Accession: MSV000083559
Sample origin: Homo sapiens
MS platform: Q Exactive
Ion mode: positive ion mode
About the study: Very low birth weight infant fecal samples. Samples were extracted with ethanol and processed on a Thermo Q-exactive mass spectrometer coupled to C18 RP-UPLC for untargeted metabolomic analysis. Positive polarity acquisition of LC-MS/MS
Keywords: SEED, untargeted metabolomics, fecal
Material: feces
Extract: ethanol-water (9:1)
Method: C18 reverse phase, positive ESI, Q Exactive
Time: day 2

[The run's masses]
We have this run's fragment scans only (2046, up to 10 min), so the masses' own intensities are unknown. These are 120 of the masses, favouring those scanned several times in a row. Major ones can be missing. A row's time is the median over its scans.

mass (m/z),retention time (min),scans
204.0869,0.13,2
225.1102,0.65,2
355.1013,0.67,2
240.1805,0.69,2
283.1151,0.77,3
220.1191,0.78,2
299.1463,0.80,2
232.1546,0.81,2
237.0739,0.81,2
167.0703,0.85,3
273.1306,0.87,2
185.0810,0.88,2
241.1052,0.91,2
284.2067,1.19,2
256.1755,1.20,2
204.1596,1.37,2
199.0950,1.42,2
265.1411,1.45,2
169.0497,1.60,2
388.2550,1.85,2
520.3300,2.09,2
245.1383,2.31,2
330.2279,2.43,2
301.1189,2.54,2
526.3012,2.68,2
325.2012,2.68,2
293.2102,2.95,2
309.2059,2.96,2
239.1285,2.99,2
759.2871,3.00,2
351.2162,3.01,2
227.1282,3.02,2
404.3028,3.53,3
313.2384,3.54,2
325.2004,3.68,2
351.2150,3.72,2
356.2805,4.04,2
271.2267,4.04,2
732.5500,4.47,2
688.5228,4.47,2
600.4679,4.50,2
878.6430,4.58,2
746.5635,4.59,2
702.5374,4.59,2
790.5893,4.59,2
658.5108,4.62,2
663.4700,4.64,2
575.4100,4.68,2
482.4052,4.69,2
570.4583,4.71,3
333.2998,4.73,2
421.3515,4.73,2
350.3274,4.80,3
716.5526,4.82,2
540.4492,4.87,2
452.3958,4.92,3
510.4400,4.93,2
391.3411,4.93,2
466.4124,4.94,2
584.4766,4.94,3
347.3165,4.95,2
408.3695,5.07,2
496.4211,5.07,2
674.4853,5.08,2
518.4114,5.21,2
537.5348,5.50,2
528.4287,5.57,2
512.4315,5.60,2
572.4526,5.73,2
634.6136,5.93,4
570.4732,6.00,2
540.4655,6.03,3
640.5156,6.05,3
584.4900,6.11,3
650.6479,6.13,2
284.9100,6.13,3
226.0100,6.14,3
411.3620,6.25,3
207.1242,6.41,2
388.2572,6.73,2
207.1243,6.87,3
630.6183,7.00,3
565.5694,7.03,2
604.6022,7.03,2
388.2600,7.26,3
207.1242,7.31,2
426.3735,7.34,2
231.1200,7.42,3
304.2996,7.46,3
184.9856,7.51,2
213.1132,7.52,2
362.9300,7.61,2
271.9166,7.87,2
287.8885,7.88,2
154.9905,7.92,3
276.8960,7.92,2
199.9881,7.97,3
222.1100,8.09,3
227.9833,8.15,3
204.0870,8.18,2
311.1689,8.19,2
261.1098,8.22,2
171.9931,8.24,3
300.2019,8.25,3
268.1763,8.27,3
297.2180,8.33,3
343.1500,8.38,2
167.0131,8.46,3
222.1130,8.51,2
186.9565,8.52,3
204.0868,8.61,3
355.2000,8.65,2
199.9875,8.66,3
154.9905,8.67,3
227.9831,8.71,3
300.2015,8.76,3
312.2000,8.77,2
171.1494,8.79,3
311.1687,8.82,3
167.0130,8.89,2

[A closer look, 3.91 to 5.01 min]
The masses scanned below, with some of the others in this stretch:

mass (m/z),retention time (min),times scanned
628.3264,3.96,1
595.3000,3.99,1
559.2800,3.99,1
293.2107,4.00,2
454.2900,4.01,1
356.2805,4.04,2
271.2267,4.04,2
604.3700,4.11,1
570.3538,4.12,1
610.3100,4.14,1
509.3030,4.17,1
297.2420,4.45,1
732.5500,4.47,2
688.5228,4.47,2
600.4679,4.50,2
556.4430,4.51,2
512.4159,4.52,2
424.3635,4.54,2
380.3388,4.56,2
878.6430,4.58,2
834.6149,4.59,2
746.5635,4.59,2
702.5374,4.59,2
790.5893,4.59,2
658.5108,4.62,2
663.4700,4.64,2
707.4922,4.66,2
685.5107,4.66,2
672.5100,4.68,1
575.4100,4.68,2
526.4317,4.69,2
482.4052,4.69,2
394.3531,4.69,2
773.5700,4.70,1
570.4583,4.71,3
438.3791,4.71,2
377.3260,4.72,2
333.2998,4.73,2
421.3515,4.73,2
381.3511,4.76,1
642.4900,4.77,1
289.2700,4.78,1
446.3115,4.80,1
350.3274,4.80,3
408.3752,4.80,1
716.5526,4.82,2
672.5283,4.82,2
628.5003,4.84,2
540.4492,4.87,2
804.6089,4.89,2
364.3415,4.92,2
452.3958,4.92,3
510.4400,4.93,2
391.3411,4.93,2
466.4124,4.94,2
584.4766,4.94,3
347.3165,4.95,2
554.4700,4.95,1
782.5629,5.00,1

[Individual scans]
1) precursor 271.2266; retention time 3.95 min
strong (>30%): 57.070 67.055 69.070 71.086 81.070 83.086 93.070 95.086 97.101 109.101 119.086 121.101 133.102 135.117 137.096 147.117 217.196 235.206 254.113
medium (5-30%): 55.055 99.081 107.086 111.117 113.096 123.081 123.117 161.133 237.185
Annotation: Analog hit: FA 18:1;O2 | [M+H]+ | delta -44.0262 | -C2H4O. Formula C16H30O3, [M+H]+. The formula is firmer than the structure.
Peak assignments:
- m/z 55.055 C4H7+
- m/z 57.070 C4H9+
- m/z 67.055 C5H7+
- m/z 69.070 C5H9+
- m/z 71.086 C5H11+
- m/z 81.070 C6H9+
- m/z 83.086 C6H11+
- m/z 93.070 C7H9+
- m/z 95.086 C7H11+
- m/z 97.101 C7H13+
- m/z 99.081 C6H11O+
- m/z 107.086 C8H11+
- m/z 109.101 C8H13+
- m/z 113.096 C7H13O+
- m/z 119.086 C9H11+
- m/z 121.101 C9H13+
- m/z 123.117 C9H15+
- m/z 133.102 C10H13+
- m/z 135.117 C10H15+
- m/z 147.117 C11H15+
- m/z 217.196 C16H25+ loss of 3 H2O
- m/z 235.206 C16H27O+ loss of 2 H2O

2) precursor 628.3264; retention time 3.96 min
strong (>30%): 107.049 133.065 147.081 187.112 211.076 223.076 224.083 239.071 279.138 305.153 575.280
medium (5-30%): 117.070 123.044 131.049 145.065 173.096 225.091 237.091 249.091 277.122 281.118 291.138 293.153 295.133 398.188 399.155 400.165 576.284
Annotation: Ion C38H46NO7+, likely [M+NH4]+ of C38H42O7; structure open. Estimated probability 0.95.
Possible structures for C38H42O7 [M+NH4]+ (probability):
- Oc1ccc(C=CC(C(O)CCCc2ccc(O)cc2)C2C(O)CC(CCc3ccc(O)cc3)OC2c2ccc(O)cc2)cc1, p=11%
- none of these, p=89%
Peak assignments:
- m/z 107.049 C7H7O+
- m/z 117.070 C9H9+
- m/z 123.044 C7H7O2+
- m/z 131.049 C9H7O+
- m/z 133.065 C9H9O+
- m/z 145.065 C10H9O+
- m/z 147.081 C10H11O+
- m/z 173.096 C12H13O+
- m/z 187.112 C13H15O+
- m/z 211.076 C14H11O2+
- m/z 223.076 C15H11O2+
- m/z 224.083 C15H12O2+•
- m/z 225.091 C15H13O2+
- m/z 237.091 C16H13O2+
- m/z 239.071 C15H11O3+
- m/z 249.091 C17H13O2+
- m/z 277.122 C19H17O2+
- m/z 279.138 C19H19O2+
- m/z 281.118 C18H17O3+
- m/z 291.138 C20H19O2+
- m/z 293.153 C20H21O2+
- m/z 295.133 C19H19O3+
- m/z 305.153 C21H21O2+
- m/z 398.188 C27H26O3+•
- m/z 400.165 C26H24O4+•
- m/z 575.280 C38H39O5+ loss of 2 H2O + NH3

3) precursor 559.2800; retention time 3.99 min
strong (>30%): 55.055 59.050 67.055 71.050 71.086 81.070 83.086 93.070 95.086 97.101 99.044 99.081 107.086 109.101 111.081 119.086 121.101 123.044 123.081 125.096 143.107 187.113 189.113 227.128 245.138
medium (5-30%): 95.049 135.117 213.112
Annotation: Low-mass fragments fit 135.117 C10H15+, 121.101 C9H13+, 119.086 C9H11+, 109.101 C8H13+, 107.086 C8H11+, 97.101 C7H13+, 95.086 C7H11+, 93.070 C7H9+, 83.086 C6H11+, 81.070 C6H9+, 71.086 C5H11+, 71.050 C4H7O+, 67.055 C5H7+, 59.050 C3H7O+, 55.055 C4H7+. Formula candidates: C31H44O7P+, score 0.10. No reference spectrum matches.

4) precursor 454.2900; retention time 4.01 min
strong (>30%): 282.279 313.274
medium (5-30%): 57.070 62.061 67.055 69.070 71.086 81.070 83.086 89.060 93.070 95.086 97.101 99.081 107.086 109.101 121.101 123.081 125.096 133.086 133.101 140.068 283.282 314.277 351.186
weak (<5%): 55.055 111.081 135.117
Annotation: [M+H]+ of C21H44NO7P. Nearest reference: LPE 16:0; the fit is partial. The spectrum gives chain length, not branching or attachment site. (lysophosphatidylethanolamine).
Peak assignments:
- m/z 55.055 C4H7+
- m/z 57.070 C4H9+
- m/z 62.061 C2H8NO+
- m/z 67.055 C5H7+
- m/z 69.070 C5H9+
- m/z 71.086 C5H11+
- m/z 81.070 C6H9+
- m/z 83.086 C6H11+
- m/z 89.060 C4H9O2+
- m/z 93.070 C7H9+
- m/z 95.086 C7H11+
- m/z 97.101 C7H13+
- m/z 107.086 C8H11+
- m/z 109.101 C8H13+
- m/z 121.101 C9H13+
- m/z 133.101 C10H13+
- m/z 135.117 C10H15+
- m/z 282.279 C18H36NO+
- m/z 313.274 C19H37O3+

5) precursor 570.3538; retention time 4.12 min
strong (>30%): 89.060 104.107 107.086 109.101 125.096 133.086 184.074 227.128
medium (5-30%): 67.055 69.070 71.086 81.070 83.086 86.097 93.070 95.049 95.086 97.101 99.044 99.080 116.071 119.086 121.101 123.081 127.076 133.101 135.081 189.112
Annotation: lysophosphatidylcholine; LPC 22:5; C30H52NO7P; [M+H]+.
Peak assignments:
- m/z 67.055 C5H7+
- m/z 69.070 C5H9+
- m/z 71.086 C5H11+
- m/z 81.070 C6H9+
- m/z 83.086 C6H11+
- m/z 86.097 C5H12N+
- m/z 93.070 C7H9+
- m/z 95.049 C6H7O+
- m/z 95.086 C7H11+
- m/z 97.101 C7H13+
- m/z 99.044 C5H7O2+
- m/z 99.080 C6H11O+
- m/z 104.107 C5H14NO+
- m/z 107.086 C8H11+
- m/z 109.101 C8H13+
- m/z 116.071 C5H10NO2+
- m/z 119.086 C9H11+
- m/z 121.101 C9H13+
- m/z 123.081 C8H11O+
- m/z 125.096 C8H13O+
- m/z 127.076 C7H11O2+
- m/z 133.101 C10H13+
- m/z 135.081 C9H11O+
- m/z 184.074 C5H15NO4P+
- m/z 189.112 C9H17O4+
- m/z 227.128 C12H19O4+

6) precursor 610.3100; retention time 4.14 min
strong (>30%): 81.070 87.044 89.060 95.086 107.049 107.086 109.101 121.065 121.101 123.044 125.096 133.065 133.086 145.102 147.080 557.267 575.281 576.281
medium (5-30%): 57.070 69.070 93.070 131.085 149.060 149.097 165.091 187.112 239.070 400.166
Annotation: Low-mass fragments fit 149.097 C10H13O+, 145.102 C11H13+, 131.085 C10H11+, 121.101 C9H13+, 109.101 C8H13+, 107.086 C8H11+, 95.086 C7H11+, 93.070 C7H9+, 89.060 C4H9O2+, 87.044 C4H7O2+, 81.070 C6H9+, 69.070 C5H9+, 57.070 C4H9+. Commonly read as 89.060 (polyethylene glycol unit), though other structures fit. No confident formula. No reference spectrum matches.

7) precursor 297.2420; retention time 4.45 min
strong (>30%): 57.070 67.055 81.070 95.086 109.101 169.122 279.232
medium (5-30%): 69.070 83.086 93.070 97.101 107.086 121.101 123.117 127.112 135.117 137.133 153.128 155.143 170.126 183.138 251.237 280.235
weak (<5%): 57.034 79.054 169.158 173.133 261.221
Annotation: Composition C18H33O3+; not identified further. Estimated probability 1.00.
Peak assignments:
- m/z 57.034 C3H5O+
- m/z 57.070 C4H9+
- m/z 67.055 C5H7+
- m/z 69.070 C5H9+
- m/z 79.054 C6H7+
- m/z 81.070 C6H9+
- m/z 83.086 C6H11+
- m/z 93.070 C7H9+
- m/z 95.086 C7H11+
- m/z 97.101 C7H13+
- m/z 107.086 C8H11+
- m/z 109.101 C8H13+
- m/z 121.101 C9H13+
- m/z 123.117 C9H15+
- m/z 127.112 C8H15O+
- m/z 135.117 C10H15+
- m/z 137.133 C10H17+
- m/z 153.128 C10H17O+
- m/z 155.143 C10H19O+
- m/z 169.122 C10H17O2+
- m/z 169.158 C11H21O+
- m/z 183.138 C11H19O2+
- m/z 251.237 C17H31O+ loss of CH2O2
- m/z 261.221 C18H29O+ loss of 2 H2O
- m/z 279.232 C18H31O2+ loss of H2O

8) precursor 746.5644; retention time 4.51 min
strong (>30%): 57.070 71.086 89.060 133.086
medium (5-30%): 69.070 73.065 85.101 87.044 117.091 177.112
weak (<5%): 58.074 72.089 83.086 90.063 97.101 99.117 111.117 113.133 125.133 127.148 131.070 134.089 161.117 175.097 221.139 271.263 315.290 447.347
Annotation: Ion C37H80NO13+, likely [M+NH4]+ of C37H76O13; structure open. Estimated probability 0.98. Likely class: Organooxygen compounds.
Peak assignments:
- m/z 57.070 C4H9+
- m/z 69.070 C5H9+
- m/z 71.086 C5H11+
- m/z 73.065 C4H9O+
- m/z 85.101 C6H13+
- m/z 87.044 C4H7O2+
- m/z 89.060 C4H9O2+
- m/z 99.117 C7H15+
- m/z 111.117 C8H15+
- m/z 117.091 C6H13O2+
- m/z 133.086 C6H13O3+
- m/z 177.112 C8H17O4+

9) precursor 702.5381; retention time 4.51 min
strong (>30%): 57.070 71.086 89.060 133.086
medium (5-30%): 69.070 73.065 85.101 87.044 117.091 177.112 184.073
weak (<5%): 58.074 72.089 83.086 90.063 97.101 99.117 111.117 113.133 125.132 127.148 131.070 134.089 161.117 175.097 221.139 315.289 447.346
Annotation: Ion C35H76NO12+, likely [M+NH4]+ of C35H72O12; structure open. Estimated probability 0.96. Likely class: Organooxygen compounds.
Peak assignments:
- m/z 57.070 C4H9+
- m/z 69.070 C5H9+
- m/z 71.086 C5H11+
- m/z 73.065 C4H9O+
- m/z 85.101 C6H13+
- m/z 87.044 C4H7O2+
- m/z 89.060 C4H9O2+
- m/z 99.117 C7H15+
- m/z 111.117 C8H15+
- m/z 117.091 C6H13O2+
- m/z 133.086 C6H13O3+
- m/z 177.112 C8H17O4+

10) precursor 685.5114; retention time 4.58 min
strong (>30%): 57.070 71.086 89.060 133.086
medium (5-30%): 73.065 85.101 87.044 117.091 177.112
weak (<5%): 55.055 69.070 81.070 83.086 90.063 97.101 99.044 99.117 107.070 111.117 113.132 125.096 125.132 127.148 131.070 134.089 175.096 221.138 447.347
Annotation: Appears at about the same time as scan 9, and the two masses fit one molecule, C35H72O12, as [M+NH4]+ there and [M+H]+ here. So this ion is probably C35H73O12+.
Peak assignments:
- m/z 57.070 C4H9+
- m/z 69.070 C5H9+
- m/z 71.086 C5H11+
- m/z 73.065 C4H9O+
- m/z 85.101 C6H13+
- m/z 87.044 C4H7O2+
- m/z 89.060 C4H9O2+
- m/z 99.117 C7H15+
- m/z 117.091 C6H13O2+
- m/z 133.086 C6H13O3+
- m/z 177.112 C8H17O4+

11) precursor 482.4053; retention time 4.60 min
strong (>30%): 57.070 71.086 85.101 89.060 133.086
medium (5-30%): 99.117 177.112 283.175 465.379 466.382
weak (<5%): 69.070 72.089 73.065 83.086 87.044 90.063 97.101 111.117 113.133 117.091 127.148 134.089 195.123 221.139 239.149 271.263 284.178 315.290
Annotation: Ion C25H56NO7+, likely [M+NH4]+ of C25H52O7; structure open. Estimated probability 1.00. Likely class: Organooxygen compounds.
Peak assignments:
- m/z 57.070 C4H9+
- m/z 69.070 C5H9+
- m/z 71.086 C5H11+
- m/z 85.101 C6H13+
- m/z 99.117 C7H15+
- m/z 111.117 C8H15+
- m/z 283.175 C12H27O7+
- m/z 465.379 C25H53O7+ loss of NH3

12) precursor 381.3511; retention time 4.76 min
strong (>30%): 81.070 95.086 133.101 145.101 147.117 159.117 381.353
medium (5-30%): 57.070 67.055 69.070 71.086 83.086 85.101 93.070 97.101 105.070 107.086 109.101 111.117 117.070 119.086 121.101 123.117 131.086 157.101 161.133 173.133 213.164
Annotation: Ion C28H45+, likely [M+H-2H2O]+ of C28H48O2; structure open. Estimated probability 0.83. Likely class: Steroids and steroid derivatives.
Possible structures for C28H48O2 [M+H-2H2O]+ (probability):
- CC(C)C(C)CCC(C)C1CCC2C3C(O)C=C4CC(O)CCC4(C)C3CCC12C, p=10%
- none of these, p=90%
Peak assignments:
- m/z 57.070 C4H9+
- m/z 67.055 C5H7+
- m/z 69.070 C5H9+
- m/z 71.086 C5H11+
- m/z 81.070 C6H9+
- m/z 83.086 C6H11+
- m/z 85.101 C6H13+
- m/z 93.070 C7H9+
- m/z 95.086 C7H11+
- m/z 97.101 C7H13+
- m/z 105.070 C8H9+
- m/z 107.086 C8H11+
- m/z 109.101 C8H13+
- m/z 111.117 C8H15+
- m/z 117.070 C9H9+
- m/z 119.086 C9H11+
- m/z 121.101 C9H13+
- m/z 123.117 C9H15+
- m/z 131.086 C10H11+
- m/z 133.101 C10H13+
- m/z 145.101 C11H13+
- m/z 147.117 C11H15+
- m/z 157.101 C12H13+
- m/z 159.117 C12H15+
- m/z 161.133 C12H17+
- m/z 173.133 C13H17+
- m/z 213.164 C16H21+
- m/z 381.353 C28H45+ precursor

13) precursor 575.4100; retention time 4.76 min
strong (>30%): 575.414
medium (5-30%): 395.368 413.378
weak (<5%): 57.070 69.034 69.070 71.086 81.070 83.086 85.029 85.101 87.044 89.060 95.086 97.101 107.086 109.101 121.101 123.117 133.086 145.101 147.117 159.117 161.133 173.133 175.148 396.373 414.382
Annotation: Best ion formula, uncertain: C29H60NaO9+. Another ion of the same compound would help confirm this. Estimated probability 0.71.
Peak assignments:
- m/z 57.070 C4H9+
- m/z 69.034 C4H5O+
- m/z 69.070 C5H9+
- m/z 71.086 C5H11+
- m/z 81.070 C6H9+
- m/z 83.086 C6H11+
- m/z 85.029 C4H5O2+
- m/z 85.101 C6H13+
- m/z 87.044 C4H7O2+
- m/z 89.060 C4H9O2+
- m/z 95.086 C7H11+
- m/z 97.101 C7H13+
- m/z 107.086 C8H11+
- m/z 109.101 C8H13+
- m/z 121.101 C9H13+
- m/z 123.117 C9H15+
- m/z 133.086 C6H13O3+
- m/z 145.101 C11H13+
- m/z 147.117 C11H15+
- m/z 159.117 C12H15+
- m/z 161.133 C12H17+
- m/z 173.133 C13H17+
- m/z 175.148 C13H19+
- m/z 575.414 C29H60NaO9+ precursor

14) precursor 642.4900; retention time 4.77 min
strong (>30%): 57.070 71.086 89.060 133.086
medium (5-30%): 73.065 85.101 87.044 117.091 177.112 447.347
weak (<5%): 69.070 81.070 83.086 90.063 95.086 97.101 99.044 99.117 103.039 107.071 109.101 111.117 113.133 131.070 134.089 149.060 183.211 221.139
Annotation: Best ion formula, uncertain: C33H69O11+. The selected precursor is its M+1 isotope peak. Estimated probability 0.52.

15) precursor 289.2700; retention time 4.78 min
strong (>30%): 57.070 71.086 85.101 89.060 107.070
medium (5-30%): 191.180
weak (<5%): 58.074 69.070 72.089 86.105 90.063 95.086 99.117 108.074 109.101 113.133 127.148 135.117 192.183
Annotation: Low-mass fragments fit 89.060 C4H9O2+, 85.101 C6H13+, 71.086 C5H11+, 57.070 C4H9+. Commonly read as 89.060 (polyethylene glycol unit), though other structures fit. No confident formula. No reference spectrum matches.

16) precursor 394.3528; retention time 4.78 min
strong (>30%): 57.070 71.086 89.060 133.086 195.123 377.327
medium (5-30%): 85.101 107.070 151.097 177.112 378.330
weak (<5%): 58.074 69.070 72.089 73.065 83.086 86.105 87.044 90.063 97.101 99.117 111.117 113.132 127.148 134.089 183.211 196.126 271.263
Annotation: Ion C21H48NO5+, likely [M+NH4]+ of C21H44O5; structure open. Estimated probability 0.99. Likely class: Organooxygen compounds.
Peak assignments:
- m/z 57.070 C4H9+
- m/z 71.086 C5H11+
- m/z 85.101 C6H13+
- m/z 107.070 C4H11O3+
- m/z 151.097 C6H15O4+
- m/z 195.123 C8H19O5+
- m/z 377.327 C21H45O5+ loss of NH3

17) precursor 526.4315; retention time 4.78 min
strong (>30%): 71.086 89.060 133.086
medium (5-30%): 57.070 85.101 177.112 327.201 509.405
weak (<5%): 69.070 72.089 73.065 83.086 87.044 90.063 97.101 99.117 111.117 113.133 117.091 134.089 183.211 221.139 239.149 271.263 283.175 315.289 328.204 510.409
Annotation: Tentatively CCCCCCCCCCCCCOCCOCCOCCOCCOCCOCCOCCO or a related isomer (C27H56O8, [M+NH4]+). Estimated probability 0.69. Likely class: Organooxygen compounds.
Peak assignments:
- m/z 57.070 C4H9+
- m/z 71.086 C5H11+
- m/z 73.065 C4H9O+
- m/z 85.101 C6H13+
- m/z 327.201 C14H31O8+
- m/z 509.405 C27H57O8+ loss of NH3

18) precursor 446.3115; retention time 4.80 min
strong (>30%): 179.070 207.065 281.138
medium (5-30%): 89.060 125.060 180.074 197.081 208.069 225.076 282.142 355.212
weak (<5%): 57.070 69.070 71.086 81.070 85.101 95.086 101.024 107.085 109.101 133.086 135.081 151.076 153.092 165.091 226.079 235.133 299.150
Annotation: Ion C23H44NO7+, likely [M+NH4]+ of C23H40O7; structure open. Estimated probability 0.77.
Peak assignments:
- m/z 57.070 C4H9+
- m/z 89.060 C4H9O2+
- m/z 125.060 C7H9O2+
- m/z 151.076 C9H11O2+
- m/z 179.070 C10H11O3+
- m/z 197.081 C10H13O4+
- m/z 207.065 C11H11O4+
- m/z 225.076 C11H13O5+

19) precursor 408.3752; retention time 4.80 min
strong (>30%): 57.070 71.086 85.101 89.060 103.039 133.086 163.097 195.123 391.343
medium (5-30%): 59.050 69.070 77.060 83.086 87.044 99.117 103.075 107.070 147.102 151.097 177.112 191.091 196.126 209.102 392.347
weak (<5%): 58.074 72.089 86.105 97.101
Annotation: Low-mass fragments fit 107.070 C4H11O3+, 103.039 C4H7O3+, 99.117 C7H15+, 89.060 C4H9O2+, 87.044 C4H7O2+, 85.101 C6H13+, 83.086 C6H11+, 77.060 C3H9O2+, 71.086 C5H11+, 69.070 C5H9+, 59.050 C3H7O+, 57.070 C4H9+. Commonly read as 89.060 (polyethylene glycol unit), though other structures fit. No confident formula. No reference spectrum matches.

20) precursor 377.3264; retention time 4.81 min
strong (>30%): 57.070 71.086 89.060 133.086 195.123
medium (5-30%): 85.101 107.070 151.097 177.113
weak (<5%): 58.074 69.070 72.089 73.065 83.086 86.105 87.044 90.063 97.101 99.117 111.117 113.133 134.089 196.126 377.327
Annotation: Appears at about the same time as scan 16, and the two masses fit one molecule, C21H44O5, as [M+NH4]+ there and [M+H]+ here. Tentatively 2-[2-[2-(2-tridecoxyethoxy)ethoxy]ethoxy]ethanol, CCCCCCCCCCCCCOCCOCCOCCOCCO or a related isomer (C21H44O5, [M+H]+). Estimated probability 0.58. Likely class: Organooxygen compounds.
Peak assignments:
- m/z 57.070 C4H9+
- m/z 71.086 C5H11+
- m/z 85.101 C6H13+
- m/z 107.070 C4H11O3+
- m/z 151.097 C6H15O4+
- m/z 195.123 C8H19O5+
- m/z 377.327 C21H45O5+ precursor

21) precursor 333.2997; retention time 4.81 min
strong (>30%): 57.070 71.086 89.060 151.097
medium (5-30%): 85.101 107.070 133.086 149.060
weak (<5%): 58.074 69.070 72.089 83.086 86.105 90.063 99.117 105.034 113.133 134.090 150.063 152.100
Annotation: Tentatively 2-[2-(2-tridecoxyethoxy)ethoxy]ethanol, CCCCCCCCCCCCCOCCOCCOCCO or a related isomer (C19H40O4, [M+H]+). Estimated probability 0.65. Likely class: Organooxygen compounds.
Peak assignments:
- m/z 57.070 C4H9+
- m/z 71.086 C5H11+
- m/z 85.101 C6H13+
- m/z 107.070 C4H11O3+
- m/z 151.097 C6H15O4+

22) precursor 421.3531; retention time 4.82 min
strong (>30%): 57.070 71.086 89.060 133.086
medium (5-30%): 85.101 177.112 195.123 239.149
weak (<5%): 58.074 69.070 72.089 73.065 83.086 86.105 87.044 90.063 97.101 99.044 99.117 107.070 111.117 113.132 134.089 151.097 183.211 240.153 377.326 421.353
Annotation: Ion C23H49O6+, likely [M+H]+ of C23H48O6; structure open. Estimated probability 0.99. Likely class: Organooxygen compounds.
Possible structures for C23H48O6 [M+H]+ (probability):
- 2-[2-[2-[2-(2-tridecoxyethoxy)ethoxy]ethoxy]ethoxy]ethanol, CCCCCCCCCCCCCOCCOCCOCCOCCOCCO, p=48%
- none of these, p=52%
Peak assignments:
- m/z 57.070 C4H9+
- m/z 71.086 C5H11+
- m/z 85.101 C6H13+
- m/z 151.097 C6H15O4+
- m/z 195.123 C8H19O5+
- m/z 239.149 C10H23O6+
- m/z 421.353 C23H49O6+ precursor

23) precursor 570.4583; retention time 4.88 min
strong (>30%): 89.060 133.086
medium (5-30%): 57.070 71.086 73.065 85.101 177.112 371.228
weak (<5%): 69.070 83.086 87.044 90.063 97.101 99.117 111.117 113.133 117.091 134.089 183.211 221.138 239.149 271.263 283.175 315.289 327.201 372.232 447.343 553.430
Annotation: Tentatively CCCCCCCCCCCCCOCCOCCOCCOCCOCCOCCOCCOCCO or a related isomer (C29H60O9, [M+NH4]+). Estimated probability 0.52. Likely class: Organooxygen compounds.
Possible structures for C29H60O9 [M+NH4]+ (probability):
- CCCCCCCCCCCCCOCCOCCOCCOCCOCCOCCOCCOCCO, p=41%
- CC(C)CCCCCCCCCCOCCOCCOCCOCCOCCOCCOCCOCCO, p=10%
- none of these, p=49%
Peak assignments:
- m/z 57.070 C4H9+
- m/z 71.086 C5H11+
- m/z 73.065 C4H9O+
- m/z 85.101 C6H13+
- m/z 87.044 C4H7O2+
- m/z 89.060 C4H9O2+
- m/z 133.086 C6H13O3+
- m/z 177.112 C8H17O4+
- m/z 371.228 C16H35O9+

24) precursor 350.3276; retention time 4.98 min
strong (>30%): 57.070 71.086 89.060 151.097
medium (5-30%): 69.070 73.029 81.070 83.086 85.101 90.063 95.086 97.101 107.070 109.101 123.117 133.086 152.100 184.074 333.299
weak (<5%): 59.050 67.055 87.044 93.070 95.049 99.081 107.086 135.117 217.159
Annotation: Appears at about the same time as scan 21, and together they fit one molecule, C19H40O4, as [M+H]+ there and [M+NH4]+ here. Tentatively 2-[2-(2-tridecoxyethoxy)ethoxy]ethanol, CCCCCCCCCCCCCOCCOCCOCCO or a related isomer (C19H40O4, [M+NH4]+). Estimated probability 0.56. Likely class: Organooxygen compounds.
Peak assignments:
- m/z 57.070 C4H9+
- m/z 67.055 C5H7+
- m/z 69.070 C5H9+
- m/z 71.086 C5H11+
- m/z 73.029 C3H5O2+
- m/z 81.070 C6H9+
- m/z 83.086 C6H11+
- m/z 85.101 C6H13+
- m/z 95.086 C7H11+
- m/z 97.101 C7H13+
- m/z 99.081 C6H11O+
- m/z 107.070 C4H11O3+
- m/z 107.086 C8H11+
- m/z 109.101 C8H13+
- m/z 123.117 C9H15+
- m/z 151.097 C6H15O4+
- m/z 333.299 C19H41O4+ loss of NH3

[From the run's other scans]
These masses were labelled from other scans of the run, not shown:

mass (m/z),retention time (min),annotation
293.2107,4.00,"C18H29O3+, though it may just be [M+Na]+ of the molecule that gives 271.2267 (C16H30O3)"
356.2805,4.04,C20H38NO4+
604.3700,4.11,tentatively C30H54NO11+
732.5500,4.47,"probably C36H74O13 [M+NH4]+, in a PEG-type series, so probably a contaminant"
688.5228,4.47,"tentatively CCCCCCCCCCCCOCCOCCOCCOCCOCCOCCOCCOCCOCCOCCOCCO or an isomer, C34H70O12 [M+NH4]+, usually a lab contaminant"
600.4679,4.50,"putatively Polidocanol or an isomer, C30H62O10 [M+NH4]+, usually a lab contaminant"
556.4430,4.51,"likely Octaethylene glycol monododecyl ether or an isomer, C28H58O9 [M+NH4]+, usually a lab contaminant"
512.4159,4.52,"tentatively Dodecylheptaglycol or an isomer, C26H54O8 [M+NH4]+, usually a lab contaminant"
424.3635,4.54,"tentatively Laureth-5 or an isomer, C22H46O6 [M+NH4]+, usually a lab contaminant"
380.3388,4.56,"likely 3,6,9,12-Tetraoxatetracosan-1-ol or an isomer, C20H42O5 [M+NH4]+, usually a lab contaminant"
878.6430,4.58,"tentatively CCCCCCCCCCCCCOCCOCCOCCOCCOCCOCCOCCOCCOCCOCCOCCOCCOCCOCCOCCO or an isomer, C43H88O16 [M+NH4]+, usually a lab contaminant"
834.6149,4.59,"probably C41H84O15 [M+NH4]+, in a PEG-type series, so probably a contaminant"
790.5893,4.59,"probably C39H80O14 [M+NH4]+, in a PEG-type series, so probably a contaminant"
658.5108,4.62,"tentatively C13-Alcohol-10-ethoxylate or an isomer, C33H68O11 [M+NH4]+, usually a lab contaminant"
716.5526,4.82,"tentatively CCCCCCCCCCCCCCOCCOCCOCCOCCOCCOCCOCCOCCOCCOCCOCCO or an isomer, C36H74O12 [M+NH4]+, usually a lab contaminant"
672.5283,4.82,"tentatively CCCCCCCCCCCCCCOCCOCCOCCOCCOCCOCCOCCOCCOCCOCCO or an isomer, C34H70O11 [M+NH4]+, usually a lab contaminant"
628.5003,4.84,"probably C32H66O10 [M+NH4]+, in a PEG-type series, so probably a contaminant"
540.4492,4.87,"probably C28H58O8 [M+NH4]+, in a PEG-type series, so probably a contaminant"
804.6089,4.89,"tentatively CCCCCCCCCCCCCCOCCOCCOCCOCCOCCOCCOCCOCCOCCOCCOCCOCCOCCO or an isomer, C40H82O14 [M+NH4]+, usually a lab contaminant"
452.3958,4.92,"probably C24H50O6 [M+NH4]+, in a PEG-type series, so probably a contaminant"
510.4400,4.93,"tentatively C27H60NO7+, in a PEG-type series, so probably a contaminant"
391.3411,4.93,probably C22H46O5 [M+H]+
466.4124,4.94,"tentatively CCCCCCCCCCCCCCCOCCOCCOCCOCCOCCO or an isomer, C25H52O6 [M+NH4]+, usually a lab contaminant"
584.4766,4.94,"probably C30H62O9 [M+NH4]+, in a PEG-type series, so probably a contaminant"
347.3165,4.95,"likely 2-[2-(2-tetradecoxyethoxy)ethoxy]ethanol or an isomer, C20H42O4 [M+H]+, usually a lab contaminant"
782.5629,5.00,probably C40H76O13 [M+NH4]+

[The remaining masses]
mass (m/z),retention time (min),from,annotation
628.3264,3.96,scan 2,probably C38H42O7 [M+NH4]+
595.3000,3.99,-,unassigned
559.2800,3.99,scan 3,unassigned
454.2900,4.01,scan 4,"tentatively LPE 16:0 or an isomer, C21H44NO7P [M+H]+"
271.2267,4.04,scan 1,probably C16H30O3 [M+H]+
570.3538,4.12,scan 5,"LPC 22:5, C30H52NO7P [M+H]+"
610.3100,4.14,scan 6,unassigned
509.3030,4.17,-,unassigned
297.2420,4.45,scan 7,C18H33O3+
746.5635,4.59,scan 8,"probably C37H76O13 [M+NH4]+, in a PEG-type series, so probably a contaminant"
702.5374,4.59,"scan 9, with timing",probably [M+NH4]+ of the molecule that gives 685.5107 (C35H72O12)
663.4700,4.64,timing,"probably [M+Na]+ of the molecule that gives 658.5108 (tentatively C13-Alcohol-10-ethoxylate or an isomer), usually a lab contaminant"
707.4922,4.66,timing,probably [M+Na]+ of the molecule that gives 685.5107 (C35H72O12)
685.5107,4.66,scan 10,probably C35H72O12 [M+H]+
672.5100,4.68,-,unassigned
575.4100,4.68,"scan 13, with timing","probably [M+Na]+ of the molecule that gives 570.4583 (tentatively CCCCCCCCCCCCCOCCOCCOCCOCCOCCOCCOCCOCCO or an isomer), usually a lab contaminant"
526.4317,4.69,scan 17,"tentatively CCCCCCCCCCCCCOCCOCCOCCOCCOCCOCCOCCO or an isomer, C27H56O8 [M+NH4]+, usually a lab contaminant"
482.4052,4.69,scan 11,"probably C25H52O7 [M+NH4]+, in a PEG-type series, so probably a contaminant"
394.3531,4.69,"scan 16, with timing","probably [M+NH4]+ of the molecule that gives 377.3260 (C21H44O5), usually a lab contaminant"
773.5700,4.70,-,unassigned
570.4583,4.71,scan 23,"tentatively CCCCCCCCCCCCCOCCOCCOCCOCCOCCOCCOCCOCCO or an isomer, C29H60O9 [M+NH4]+, usually a lab contaminant"
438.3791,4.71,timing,probably [M+NH4]+ of the molecule that gives 421.3515 (C23H48O6)
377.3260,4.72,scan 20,"tentatively 2-[2-[2-(2-tridecoxyethoxy)ethoxy]ethoxy]ethanol or an isomer, C21H44O5 [M+H]+, usually a lab contaminant"
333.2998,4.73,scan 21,"tentatively 2-[2-(2-tridecoxyethoxy)ethoxy]ethanol or an isomer, C19H40O4 [M+H]+, usually a lab contaminant"
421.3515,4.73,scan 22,probably C23H48O6 [M+H]+
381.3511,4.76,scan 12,probably C28H48O2 [M+H-2H2O]+
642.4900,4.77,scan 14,perhaps an isotope peak of C33H69O11+
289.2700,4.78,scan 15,unassigned
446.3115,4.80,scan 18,probably C23H40O7 [M+NH4]+
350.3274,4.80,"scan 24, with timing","probably [M+NH4]+ of the molecule that gives 333.2998 (tentatively 2-[2-(2-tridecoxyethoxy)ethoxy]ethanol or an isomer), usually a lab contaminant"
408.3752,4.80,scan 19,unassigned
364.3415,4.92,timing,"probably [M+NH4]+ of the molecule that gives 347.3165 (likely 2-[2-(2-tetradecoxyethoxy)ethoxy]ethanol or an isomer), usually a lab contaminant"
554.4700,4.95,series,"probably an ethoxylated polymer, one of a series 44.026 Da apart in neutral mass"

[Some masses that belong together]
- At 4.62 min, 2 masses probably come from one molecule, tentatively C13-Alcohol-10-ethoxylate or an isomer (C33H68O11), usually a lab contaminant: 658.5108 [M+NH4]+ and 663.4700 [M+Na]+.
- At 4.66 min, 3 masses probably come from one molecule, C35H72O12: 685.5107 [M+H]+, 707.4922 [M+Na]+ and 702.5374 [M+NH4]+.
- At 4.71 min, 2 masses probably come from one molecule, tentatively CCCCCCCCCCCCCOCCOCCOCCOCCOCCOCCOCCOCCO or an isomer (C29H60O9), usually a lab contaminant: 570.4583 [M+NH4]+ and 575.4100 [M+Na]+.
- At 4.72 min, 2 masses probably come from one molecule, tentatively 2-[2-[2-(2-tridecoxyethoxy)ethoxy]ethoxy]ethanol or an isomer (C21H44O5), usually a lab contaminant: 377.3260 [M+H]+ and 394.3531 [M+NH4]+.
- At 4.73 min, 2 masses probably come from one molecule, tentatively 2-[2-(2-tridecoxyethoxy)ethoxy]ethanol or an isomer (C19H40O4), usually a lab contaminant: 333.2998 [M+H]+ and 350.3274 [M+NH4]+.
- At 4.73 min, 2 masses probably come from one molecule, C23H48O6: 421.3515 [M+H]+ and 438.3791 [M+NH4]+.
- At 4.95 min, 2 masses probably come from one molecule, likely 2-[2-(2-tetradecoxyethoxy)ethoxy]ethanol or an isomer (C20H42O4), usually a lab contaminant: 347.3165 [M+H]+ and 364.3415 [M+NH4]+.